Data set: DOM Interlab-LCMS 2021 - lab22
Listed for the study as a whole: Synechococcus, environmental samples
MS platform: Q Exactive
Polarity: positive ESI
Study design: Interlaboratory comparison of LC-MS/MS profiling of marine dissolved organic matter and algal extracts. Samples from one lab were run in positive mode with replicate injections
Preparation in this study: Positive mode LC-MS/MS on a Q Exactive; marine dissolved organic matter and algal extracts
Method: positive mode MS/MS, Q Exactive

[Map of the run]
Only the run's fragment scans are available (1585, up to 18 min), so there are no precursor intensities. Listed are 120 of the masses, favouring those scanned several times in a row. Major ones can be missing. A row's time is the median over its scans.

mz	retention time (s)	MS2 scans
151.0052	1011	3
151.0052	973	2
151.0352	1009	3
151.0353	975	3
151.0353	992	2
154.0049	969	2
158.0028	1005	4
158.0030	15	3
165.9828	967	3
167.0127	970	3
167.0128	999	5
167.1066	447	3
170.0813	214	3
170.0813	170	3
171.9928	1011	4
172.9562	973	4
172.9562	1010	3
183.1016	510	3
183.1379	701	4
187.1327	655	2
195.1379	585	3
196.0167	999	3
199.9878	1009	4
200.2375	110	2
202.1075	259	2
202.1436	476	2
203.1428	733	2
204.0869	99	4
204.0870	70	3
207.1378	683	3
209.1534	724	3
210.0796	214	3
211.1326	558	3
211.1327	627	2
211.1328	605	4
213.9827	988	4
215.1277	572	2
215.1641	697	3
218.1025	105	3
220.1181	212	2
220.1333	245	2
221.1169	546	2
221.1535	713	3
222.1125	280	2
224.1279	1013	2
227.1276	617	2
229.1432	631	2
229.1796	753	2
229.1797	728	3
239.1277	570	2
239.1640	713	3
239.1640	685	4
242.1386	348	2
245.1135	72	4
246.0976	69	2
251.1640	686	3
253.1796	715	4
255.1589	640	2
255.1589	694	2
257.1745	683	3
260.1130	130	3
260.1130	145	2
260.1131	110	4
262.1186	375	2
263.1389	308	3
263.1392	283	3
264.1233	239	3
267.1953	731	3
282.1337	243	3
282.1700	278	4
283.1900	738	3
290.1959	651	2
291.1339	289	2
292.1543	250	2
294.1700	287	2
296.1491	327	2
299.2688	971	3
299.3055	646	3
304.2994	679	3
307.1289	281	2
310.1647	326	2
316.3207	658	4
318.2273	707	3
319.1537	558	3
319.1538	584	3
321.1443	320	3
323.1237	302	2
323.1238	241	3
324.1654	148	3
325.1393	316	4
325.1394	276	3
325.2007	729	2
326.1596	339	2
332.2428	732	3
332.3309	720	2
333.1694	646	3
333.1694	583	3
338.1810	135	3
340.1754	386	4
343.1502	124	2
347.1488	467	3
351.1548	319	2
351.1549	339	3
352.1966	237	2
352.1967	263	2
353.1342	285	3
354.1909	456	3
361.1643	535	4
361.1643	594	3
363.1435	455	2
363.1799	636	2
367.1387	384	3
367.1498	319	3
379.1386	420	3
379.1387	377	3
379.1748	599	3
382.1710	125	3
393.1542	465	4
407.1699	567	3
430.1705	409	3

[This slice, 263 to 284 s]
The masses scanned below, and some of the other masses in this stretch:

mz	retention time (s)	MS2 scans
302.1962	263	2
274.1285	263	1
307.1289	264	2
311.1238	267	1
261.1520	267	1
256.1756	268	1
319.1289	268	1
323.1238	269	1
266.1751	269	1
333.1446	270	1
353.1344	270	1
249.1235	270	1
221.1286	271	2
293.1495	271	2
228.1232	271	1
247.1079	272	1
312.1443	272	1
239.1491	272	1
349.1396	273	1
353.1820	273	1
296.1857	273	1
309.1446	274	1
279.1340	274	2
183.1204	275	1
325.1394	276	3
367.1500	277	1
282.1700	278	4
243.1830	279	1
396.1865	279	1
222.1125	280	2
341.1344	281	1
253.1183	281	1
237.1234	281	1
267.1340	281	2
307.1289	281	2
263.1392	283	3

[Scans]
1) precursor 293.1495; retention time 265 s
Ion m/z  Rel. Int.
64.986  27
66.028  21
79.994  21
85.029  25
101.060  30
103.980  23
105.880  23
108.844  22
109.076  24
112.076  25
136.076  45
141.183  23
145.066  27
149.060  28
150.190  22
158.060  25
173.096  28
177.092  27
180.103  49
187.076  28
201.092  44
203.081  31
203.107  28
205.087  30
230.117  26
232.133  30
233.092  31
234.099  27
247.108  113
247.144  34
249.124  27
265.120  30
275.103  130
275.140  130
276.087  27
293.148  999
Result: Ion C15H21N2O4+, likely [M+H]+ of C15H20N2O4; structure open.
Annotated peaks:
293.148 precursor
275.140 C15H19N2O3+ loss of H2O
249.124 C13H17N2O3+ loss of C2H4O
247.144 C14H19N2O2+ loss of CH2O2
247.108 C13H15N2O3+ loss of C2H6O
234.099 C12H14N2O3+•
233.092 C12H13N2O3+ loss of C3H8O
232.133 C14H18NO2+ loss of CH3NO2
230.117 C14H16NO2+ loss of CH5NO2
203.107 C13H15O2+ loss of C2H6N2O2
203.081 C11H11N2O2+ loss of C4H10O2
201.092 C13H13O2+ loss of C2H8N2O2
187.076 C12H11O2+
180.103 C10H14NO2+
177.092 C11H13O2+
173.096 C12H13O+
158.060 C10H8NO+
149.060 C9H9O2+
145.066 C10H9O+
136.076 C8H10NO+
112.076 C6H10NO+
109.076 C6H9N2+
101.060 C5H9O2+
85.029 C4H5O2+

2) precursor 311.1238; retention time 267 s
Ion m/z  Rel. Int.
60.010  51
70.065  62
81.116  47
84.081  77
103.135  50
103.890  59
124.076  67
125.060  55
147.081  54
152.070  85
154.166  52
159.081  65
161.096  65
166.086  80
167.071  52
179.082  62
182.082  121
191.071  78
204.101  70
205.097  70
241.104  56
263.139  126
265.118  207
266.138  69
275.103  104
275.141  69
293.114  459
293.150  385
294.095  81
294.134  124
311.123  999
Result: Ion C14H19N2O6+, likely [M+H]+ of C14H18N2O6; structure open.
Candidates for C14H18N2O6 [M+H]+, with the chance of each:
Glutamyltyrosine, NC(CCC(=O)NC(Cc1ccc(O)cc1)C(=O)O)C(=O)O (0.07)
alpha-Glutamyl-Tyrosine, NC(CCC(=O)O)C(=O)NC(Cc1ccc(O)cc1)C(=O)O (0.03)
none of these (0.90)
Annotated peaks:
311.123 precursor
293.114 C14H17N2O5+ loss of H2O
275.103 C14H15N2O4+ loss of 2 H2O
265.118 C13H17N2O4+ loss of CH2O2
205.097 C11H13N2O2+
204.101 C12H14NO2+
191.071 C11H11O3+
182.082 C9H12NO3+
179.082 C9H11N2O2+
167.071 C9H11O3+
166.086 C9H12NO2+
161.096 C11H13O+
159.081 C11H11O+
152.070 C8H10NO2+
147.081 C10H11O+
125.060 C7H9O2+
124.076 C7H10NO+
84.081 C5H10N+
70.065 C4H8N+

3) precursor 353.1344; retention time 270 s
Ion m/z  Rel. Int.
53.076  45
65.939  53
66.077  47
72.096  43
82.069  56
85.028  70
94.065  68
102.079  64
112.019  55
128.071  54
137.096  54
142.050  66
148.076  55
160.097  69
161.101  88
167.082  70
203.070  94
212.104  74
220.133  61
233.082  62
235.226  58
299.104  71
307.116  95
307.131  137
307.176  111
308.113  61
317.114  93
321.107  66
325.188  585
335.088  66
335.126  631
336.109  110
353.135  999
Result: Composition C16H21N2O7+; not identified further. This scan alone may not settle the call.

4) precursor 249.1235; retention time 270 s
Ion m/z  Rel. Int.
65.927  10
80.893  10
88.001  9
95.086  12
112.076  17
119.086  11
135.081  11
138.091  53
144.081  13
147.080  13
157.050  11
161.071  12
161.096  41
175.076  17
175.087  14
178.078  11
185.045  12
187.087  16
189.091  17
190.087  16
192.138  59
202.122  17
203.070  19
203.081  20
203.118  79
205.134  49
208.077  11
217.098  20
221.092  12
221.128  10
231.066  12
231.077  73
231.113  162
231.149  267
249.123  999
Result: Composition C13H17N2O3+; not identified further.

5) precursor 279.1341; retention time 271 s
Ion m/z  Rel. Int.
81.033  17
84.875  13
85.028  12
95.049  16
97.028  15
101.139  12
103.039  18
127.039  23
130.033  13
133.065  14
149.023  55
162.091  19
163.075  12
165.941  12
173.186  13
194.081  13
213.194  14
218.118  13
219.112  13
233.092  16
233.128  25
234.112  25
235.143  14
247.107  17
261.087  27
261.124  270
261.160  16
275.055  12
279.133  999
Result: Ion C14H19N2O4+, likely [M+H]+ of C14H18N2O4; structure open.
Annotated peaks:
279.133 precursor
261.124 C14H17N2O3+ loss of H2O
247.107 C13H15N2O3+ loss of CH4O
235.143 C13H19N2O2+ loss of CO2
234.112 C13H16NO3+ loss of CH3NO
233.128 C13H17N2O2+ loss of CH2O2
233.092 C12H13N2O3+ loss of C2H6O
219.112 C12H15N2O2+ loss of C2H4O2
218.118 C13H16NO2+ loss of CH3NO2
194.081 C10H12NO3+ loss of C4H7NO
163.075 C10H11O2+
162.091 C10H12NO+
149.023 C8H5O3+
133.065 C9H9O+
127.039 C6H7O3+
103.039 C4H7O3+
97.028 C5H5O2+
95.049 C6H7O+
85.028 C4H5O2+
81.033 C5H5O+

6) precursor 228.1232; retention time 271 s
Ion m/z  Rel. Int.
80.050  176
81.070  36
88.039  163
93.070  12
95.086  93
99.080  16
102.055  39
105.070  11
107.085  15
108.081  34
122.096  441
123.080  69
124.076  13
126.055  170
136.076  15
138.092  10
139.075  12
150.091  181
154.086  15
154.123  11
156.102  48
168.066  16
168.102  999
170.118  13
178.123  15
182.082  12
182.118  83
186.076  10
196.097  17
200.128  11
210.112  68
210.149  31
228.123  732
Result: Composition C11H18NO4+; not identified further.
Annotated peaks:
228.123 precursor
210.112 C11H16NO3+ loss of H2O
182.118 C10H16NO2+ loss of CH2O2
168.102 C9H14NO2+ loss of C2H4O2
156.102 C8H14NO2+ loss of C3H4O2
150.091 C9H12NO+ loss of C2H6O3
126.055 C6H8NO2+
123.080 C8H11O+
122.096 C8H12N+
95.086 C7H11+
88.039 C3H6NO2+
80.050 C5H6N+

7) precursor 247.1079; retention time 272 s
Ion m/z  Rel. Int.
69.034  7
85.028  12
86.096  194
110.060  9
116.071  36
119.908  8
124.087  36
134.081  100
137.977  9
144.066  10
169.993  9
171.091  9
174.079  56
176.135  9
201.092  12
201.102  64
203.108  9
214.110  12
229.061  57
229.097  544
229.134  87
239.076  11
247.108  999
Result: Composition C13H15N2O3+; not identified further.
Annotated peaks:
247.108 precursor
229.097 C13H13N2O2+ loss of H2O
201.102 C12H13N2O+ loss of CH2O2
174.079 C10H10N2O+•
116.071 C5H10NO2+

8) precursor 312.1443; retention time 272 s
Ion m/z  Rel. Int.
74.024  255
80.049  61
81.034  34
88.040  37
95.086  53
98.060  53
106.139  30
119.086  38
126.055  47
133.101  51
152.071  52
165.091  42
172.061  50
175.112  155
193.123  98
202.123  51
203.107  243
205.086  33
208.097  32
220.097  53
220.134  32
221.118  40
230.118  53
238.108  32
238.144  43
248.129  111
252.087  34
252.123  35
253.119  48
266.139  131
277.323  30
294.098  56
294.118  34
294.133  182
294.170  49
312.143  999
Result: Ion C15H22NO6+, likely [M+H]+ of C15H21NO6; structure open.
Candidates for C15H21NO6 [M+H]+, with the chance of each:
Domoic acid, CC(=CC=CC(C)C(=O)O)C1CNC(C(=O)O)C1CC(=O)O (0.28)
none of these (0.72)
Annotated peaks:
312.143 precursor
294.133 C15H20NO5+ loss of H2O
266.139 C14H20NO4+ loss of CH2O2
252.123 C13H18NO4+ loss of C2H4O2
252.087 C12H14NO5+ loss of C3H8O
248.129 C14H18NO3+ loss of CH2O2 + H2O
238.144 C13H20NO3+ loss of C2H2O3
238.108 C12H16NO4+ loss of C3H6O2
230.118 C14H16NO2+
221.118 C13H17O3+ loss of C2H5NO3
220.134 C13H18NO2+ loss of C2H4O4
220.097 C12H14NO3+ loss of C3H8O3
208.097 C11H14NO3+
205.086 C12H13O3+
203.107 C13H15O2+
202.123 C13H16NO+
193.123 C12H17O2+
175.112 C12H15O+
172.061 C7H10NO4+
165.091 C10H13O2+
152.071 C8H10NO2+
133.101 C10H13+
126.055 C6H8NO2+
119.086 C9H11+
98.060 C5H8NO+
95.086 C7H11+
88.040 C3H6NO2+
81.034 C5H5O+
80.049 C5H6N+
74.024 C2H4NO2+

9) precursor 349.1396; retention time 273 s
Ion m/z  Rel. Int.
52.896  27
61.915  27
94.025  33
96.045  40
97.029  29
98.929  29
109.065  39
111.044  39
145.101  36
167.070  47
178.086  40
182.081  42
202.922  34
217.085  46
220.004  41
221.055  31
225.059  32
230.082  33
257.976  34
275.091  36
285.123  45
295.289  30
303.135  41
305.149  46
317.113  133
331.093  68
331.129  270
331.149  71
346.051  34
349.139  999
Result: Ion C17H21N2O6+, likely [M+H]+ of C17H20N2O6; structure open.
Annotated peaks:
349.139 precursor
331.129 C17H19N2O5+ loss of H2O
317.113 C16H17N2O5+ loss of CH4O
305.149 C16H21N2O4+ loss of CO2
303.135 C16H19N2O4+ loss of CH2O2
285.123 C16H17N2O3+ loss of CH2O2 + H2O
275.091 C15H15O5+ loss of C2H6N2O
230.082 C13H12NO3+
221.055 C10H9N2O4+
217.085 C13H13O3+
182.081 C9H12NO3+
178.086 C10H12NO2+
167.070 C9H11O3+
145.101 C11H13+
111.044 C6H7O2+
109.065 C7H9O+
97.029 C5H5O2+
96.045 C5H6NO+

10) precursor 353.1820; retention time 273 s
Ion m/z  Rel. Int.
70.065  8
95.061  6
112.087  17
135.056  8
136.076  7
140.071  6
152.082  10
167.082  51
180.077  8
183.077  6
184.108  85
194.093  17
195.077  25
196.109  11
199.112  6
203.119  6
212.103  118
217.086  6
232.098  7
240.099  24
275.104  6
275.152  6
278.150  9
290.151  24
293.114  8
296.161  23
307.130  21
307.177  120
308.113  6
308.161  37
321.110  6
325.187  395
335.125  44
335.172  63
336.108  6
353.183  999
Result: Composition C16H25N4O5+; not identified further.
Annotated peaks:
353.183 precursor
335.172 C16H23N4O4+ loss of H2O
325.187 C15H25N4O4+ loss of CO
308.161 C15H22N3O4+ loss of CH3NO
307.177 C15H23N4O3+ loss of CH2O2
290.151 C15H20N3O3+ loss of CH5NO2
240.099 C10H14N3O4+
212.103 C9H14N3O3+
195.077 C9H11N2O3+
194.093 C9H12N3O2+
184.108 C8H14N3O2+
167.082 C8H11N2O2+
112.087 C5H10N3+

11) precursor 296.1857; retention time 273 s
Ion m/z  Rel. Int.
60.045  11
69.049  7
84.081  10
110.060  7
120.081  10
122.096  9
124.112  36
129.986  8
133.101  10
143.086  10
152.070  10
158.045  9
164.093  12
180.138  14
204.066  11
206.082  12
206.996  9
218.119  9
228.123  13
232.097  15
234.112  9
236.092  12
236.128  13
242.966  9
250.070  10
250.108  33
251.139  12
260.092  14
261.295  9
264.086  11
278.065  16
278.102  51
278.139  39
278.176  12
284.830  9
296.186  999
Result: Tentative composition C16H26NO4+.

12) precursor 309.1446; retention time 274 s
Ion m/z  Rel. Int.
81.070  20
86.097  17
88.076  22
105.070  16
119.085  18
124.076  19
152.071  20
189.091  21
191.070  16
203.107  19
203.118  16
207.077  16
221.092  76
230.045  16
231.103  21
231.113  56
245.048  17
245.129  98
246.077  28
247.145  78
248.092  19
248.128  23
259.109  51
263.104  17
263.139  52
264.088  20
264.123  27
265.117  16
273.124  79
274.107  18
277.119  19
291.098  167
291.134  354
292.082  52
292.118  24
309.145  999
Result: Composition C15H21N2O5+; not identified further.
Annotated peaks:
309.145 precursor
292.118 C15H18NO5+ loss of NH3
291.134 C15H19N2O4+ loss of H2O
277.119 C14H17N2O4+ loss of CH4O
274.107 C15H16NO4+ loss of H2O + NH3
273.124 C15H17N2O3+ loss of 2 H2O
265.117 C13H17N2O4+ loss of C2H4O
264.123 C14H18NO4+ loss of CH3NO
263.139 C14H19N2O3+ loss of CH2O2
263.104 C13H15N2O4+ loss of C2H6O
259.109 C14H15N2O3+
248.128 C14H18NO3+ loss of CH3NO2
248.092 C13H14NO4+ loss of C2H7NO
247.145 C14H19N2O2+ loss of CH2O3
246.077 C13H12NO4+
245.129 C14H17N2O2+ loss of CH2O2 + H2O
231.113 C13H15N2O2+ loss of C2H6O3
231.103 C14H15O3+ loss of CH6N2O2
221.092 C11H13N2O3+ loss of C4H8O2
207.077 C10H11N2O3+
203.118 C12H15N2O+
203.107 C13H15O2+
191.070 C11H11O3+
189.091 C12H13O2+
152.071 C8H10NO2+
124.076 C7H10NO+
119.085 C9H11+
105.070 C8H9+
88.076 C4H10NO+
86.097 C5H12N+
81.070 C6H9+

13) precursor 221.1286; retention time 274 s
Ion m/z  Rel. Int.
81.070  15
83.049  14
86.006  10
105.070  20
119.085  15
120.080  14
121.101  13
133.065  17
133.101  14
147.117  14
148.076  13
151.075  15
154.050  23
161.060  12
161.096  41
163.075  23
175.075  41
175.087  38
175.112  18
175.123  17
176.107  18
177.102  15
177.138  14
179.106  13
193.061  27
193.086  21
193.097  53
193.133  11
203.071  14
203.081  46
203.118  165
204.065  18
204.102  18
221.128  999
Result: Composition C12H17N2O2+; not identified further.
Annotated peaks:
221.128 precursor
204.102 C12H14NO2+ loss of NH3
203.118 C12H15N2O+ loss of H2O
193.133 C11H17N2O+ loss of CO
193.097 C10H13N2O2+ loss of C2H4
179.106 C11H15O2+ loss of CH2N2
177.138 C11H17N2+ loss of CO2
177.102 C10H13N2O+ loss of C2H4O
176.107 C11H14NO+ loss of CH3NO
175.123 C11H15N2+ loss of CH2O2
175.087 C10H11N2O+ loss of C2H6O
175.075 C11H11O2+ loss of CH6N2
163.075 C10H11O2+ loss of C2H6N2
161.096 C11H13O+ loss of CH4N2O
161.060 C10H9O2+ loss of C2H8N2
151.075 C9H11O2+ loss of C3H6N2
148.076 C9H10NO+ loss of C3H7NO
147.117 C11H15+ loss of CH2N2O2
133.101 C10H13+ loss of C2H4N2O2
133.065 C9H9O+ loss of C3H8N2O
121.101 C9H13+
120.080 C8H10N+
119.085 C9H11+
105.070 C8H9+
83.049 C5H7O+
81.070 C6H9+

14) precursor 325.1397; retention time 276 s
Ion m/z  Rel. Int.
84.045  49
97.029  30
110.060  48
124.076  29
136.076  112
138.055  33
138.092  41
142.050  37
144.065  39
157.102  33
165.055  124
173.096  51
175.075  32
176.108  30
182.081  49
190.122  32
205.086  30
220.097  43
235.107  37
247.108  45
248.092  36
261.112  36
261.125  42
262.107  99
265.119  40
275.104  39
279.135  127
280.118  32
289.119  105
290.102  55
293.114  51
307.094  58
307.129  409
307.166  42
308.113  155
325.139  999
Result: Ion C15H21N2O6+, likely [M+H]+ of C15H20N2O6; structure open.
Annotated peaks:
325.139 precursor
308.113 C15H18NO6+ loss of NH3
307.129 C15H19N2O5+ loss of H2O
293.114 C14H17N2O5+ loss of CH4O
290.102 C15H16NO5+ loss of H2O + NH3
289.119 C15H17N2O4+ loss of 2 H2O
280.118 C14H18NO5+ loss of CH3NO
279.135 C14H19N2O4+ loss of CH2O2
275.104 C14H15N2O4+
265.119 C13H17N2O4+ loss of C2H4O2
262.107 C14H16NO4+ loss of CH5NO2
248.092 C13H14NO4+ loss of C2H7NO2
247.108 C13H15N2O3+ loss of C2H6O3
235.107 C12H15N2O3+ loss of C3H6O3
220.097 C12H14NO3+
205.086 C12H13O3+
190.122 C12H16NO+
182.081 C9H12NO3+
176.108 C11H14NO+
175.075 C11H11O2+
173.096 C12H13O+
165.055 C9H9O3+
157.102 C12H13+
144.065 C6H10NO3+
142.050 C6H8NO3+
138.092 C8H12NO+
138.055 C7H8NO2+
136.076 C8H10NO+
124.076 C7H10NO+
110.060 C6H8NO+
97.029 C5H5O2+
84.045 C4H6NO+

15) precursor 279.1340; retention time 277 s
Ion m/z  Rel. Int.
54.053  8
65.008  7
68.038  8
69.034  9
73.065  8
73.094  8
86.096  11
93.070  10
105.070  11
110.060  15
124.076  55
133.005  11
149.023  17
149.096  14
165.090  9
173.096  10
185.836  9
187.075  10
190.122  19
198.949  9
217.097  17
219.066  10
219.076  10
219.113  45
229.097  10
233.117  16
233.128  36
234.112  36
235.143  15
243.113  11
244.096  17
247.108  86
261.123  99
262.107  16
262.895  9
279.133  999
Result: Tentative composition C14H19N2O4+. May be an in-source fragment.
Annotated peaks:
279.133 precursor
262.107 C14H16NO4+ loss of NH3
261.123 C14H17N2O3+ loss of H2O
247.108 C13H15N2O3+ loss of CH4O
244.096 C14H14NO3+ loss of H2O + NH3
243.113 C14H15N2O2+ loss of 2 H2O
234.112 C13H16NO3+ loss of CH3NO
233.128 C13H17N2O2+ loss of CH2O2
229.097 C13H13N2O2+
219.113 C12H15N2O2+ loss of C2H4O2
219.076 C11H11N2O3+ loss of C3H8O
219.066 C12H11O4+ loss of C2H8N2
217.097 C12H13N2O2+ loss of C2H6O2
190.122 C12H16NO+ loss of C2H3NO3
187.075 C12H11O2+ loss of C2H8N2O2
173.096 C12H13O+
165.090 C10H13O2+
149.096 C10H13O+
149.023 C8H5O3+
124.076 C7H10NO+
110.060 C6H8NO+
105.070 C8H9+
93.070 C7H9+
86.096 C5H12N+
73.065 C4H9O+
69.034 C4H5O+

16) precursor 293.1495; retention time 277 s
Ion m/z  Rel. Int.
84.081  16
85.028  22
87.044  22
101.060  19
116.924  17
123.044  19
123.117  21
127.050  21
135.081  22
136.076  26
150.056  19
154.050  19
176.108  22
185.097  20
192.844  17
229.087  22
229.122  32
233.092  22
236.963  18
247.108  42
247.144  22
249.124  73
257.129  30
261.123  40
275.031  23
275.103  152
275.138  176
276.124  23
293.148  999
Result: Composition C15H21N2O4+; not identified further. This scan alone may not settle the call.
Candidates for C15H20N2O4 [M+H]+, with the chance of each:
Epiderstatin, CC1CC(C)C(O)=NC1=CC(=O)CC1CC(=O)N=C(O)C1 (0.34)
CC1CC(C)C(O)=C(C(=N)CC2CC(=O)NC(=O)C2)C1=O (0.04)
none of these (0.62)
Annotated peaks:
293.148 precursor
276.124 C15H18NO4+ loss of NH3
275.138 C15H19N2O3+ loss of H2O
261.123 C14H17N2O3+ loss of CH4O
257.129 C15H17N2O2+ loss of 2 H2O
249.124 C13H17N2O3+ loss of C2H4O
247.144 C14H19N2O2+ loss of CH2O2
247.108 C13H15N2O3+ loss of C2H6O
233.092 C12H13N2O3+ loss of C3H8O
229.087 C14H13O3+
185.097 C13H13O+
176.108 C11H14NO+
154.050 C7H8NO3+
136.076 C8H10NO+
135.081 C9H11O+
127.050 C5H7N2O2+
123.117 C9H15+
123.044 C7H7O2+
101.060 C5H9O2+
87.044 C4H7O2+
85.028 C4H5O2+
84.081 C5H10N+

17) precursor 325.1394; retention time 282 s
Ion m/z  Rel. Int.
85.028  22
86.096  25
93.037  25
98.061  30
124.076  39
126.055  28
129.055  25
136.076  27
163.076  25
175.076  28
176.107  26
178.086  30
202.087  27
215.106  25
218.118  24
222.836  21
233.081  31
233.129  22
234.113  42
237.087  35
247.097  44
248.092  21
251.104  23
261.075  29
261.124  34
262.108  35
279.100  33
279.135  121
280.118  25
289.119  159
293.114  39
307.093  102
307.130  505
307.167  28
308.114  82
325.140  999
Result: Ion C15H21N2O6+, likely [M+H]+ of C15H20N2O6; structure open.
Annotated peaks:
325.140 precursor
308.114 C15H18NO6+ loss of NH3
307.130 C15H19N2O5+ loss of H2O
293.114 C14H17N2O5+ loss of CH4O
289.119 C15H17N2O4+ loss of 2 H2O
280.118 C14H18NO5+ loss of CH3NO
279.135 C14H19N2O4+ loss of CH2O2
262.108 C14H16NO4+ loss of CH5NO2
261.124 C14H17N2O3+ loss of CH2O2 + H2O
261.075 C14H13O5+
248.092 C13H14NO4+ loss of C2H7NO2
247.097 C14H15O4+ loss of CH6N2O2
237.087 C11H13N2O4+ loss of C4H8O2
234.113 C13H16NO3+ loss of C2H5NO3
233.129 C13H17N2O2+ loss of C2H4O4
233.081 C13H13O4+ loss of C2H8N2O2
218.118 C13H16NO2+
215.106 C14H15O2+
202.087 C12H12NO2+
178.086 C10H12NO2+
176.107 C11H14NO+
175.076 C11H11O2+
163.076 C10H11O2+
136.076 C8H10NO+
129.055 C6H9O3+
126.055 C6H8NO2+
124.076 C7H10NO+
98.061 C5H8NO+
86.096 C5H12N+
85.028 C4H5O2+

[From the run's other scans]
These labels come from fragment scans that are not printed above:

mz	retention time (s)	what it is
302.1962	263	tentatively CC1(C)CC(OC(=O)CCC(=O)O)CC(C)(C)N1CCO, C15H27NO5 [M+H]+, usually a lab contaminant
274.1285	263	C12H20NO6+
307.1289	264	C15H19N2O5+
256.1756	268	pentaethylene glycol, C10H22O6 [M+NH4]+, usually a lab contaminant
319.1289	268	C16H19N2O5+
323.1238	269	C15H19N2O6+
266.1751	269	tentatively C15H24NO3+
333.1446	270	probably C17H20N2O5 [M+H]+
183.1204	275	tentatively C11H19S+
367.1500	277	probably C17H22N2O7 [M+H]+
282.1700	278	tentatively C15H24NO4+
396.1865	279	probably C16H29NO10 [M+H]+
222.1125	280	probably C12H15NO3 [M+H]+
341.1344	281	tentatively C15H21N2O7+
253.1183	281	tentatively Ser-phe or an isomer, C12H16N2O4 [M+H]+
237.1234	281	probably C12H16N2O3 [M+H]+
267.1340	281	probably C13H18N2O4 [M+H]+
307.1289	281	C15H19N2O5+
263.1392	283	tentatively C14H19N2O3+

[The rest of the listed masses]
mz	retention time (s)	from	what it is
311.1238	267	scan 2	probably C14H18N2O6 [M+H]+
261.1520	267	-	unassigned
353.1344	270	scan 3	probably C16H21N2O7+
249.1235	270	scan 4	probably C13H17N2O3+
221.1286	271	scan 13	C12H17N2O2+
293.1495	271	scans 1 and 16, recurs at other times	probably C15H20N2O4 [M+H]+ (perhaps background, or a peak's tail)
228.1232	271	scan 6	C11H18NO4+
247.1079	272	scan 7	C13H15N2O3+
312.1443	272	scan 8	probably C15H21NO6 [M+H]+
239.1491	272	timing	probably [M+H]+ of the molecule that gives 256.1756 (pentaethylene glycol), usually a lab contaminant
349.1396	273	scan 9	probably C17H20N2O6 [M+H]+
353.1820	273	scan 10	C16H25N4O5+
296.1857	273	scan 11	tentatively C16H26NO4+
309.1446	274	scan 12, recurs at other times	C15H21N2O5+ (perhaps background, or a peak's tail)
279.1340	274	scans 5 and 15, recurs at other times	probably C14H18N2O4 [M+H]+ (perhaps background, or a peak's tail)
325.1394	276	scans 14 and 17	probably C15H20N2O6 [M+H]+
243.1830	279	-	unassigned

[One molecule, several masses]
- At 268 s, 2 masses probably come from one molecule, pentaethylene glycol (C10H22O6), usually a lab contaminant: 256.1756 [M+NH4]+ and 239.1491 [M+H]+.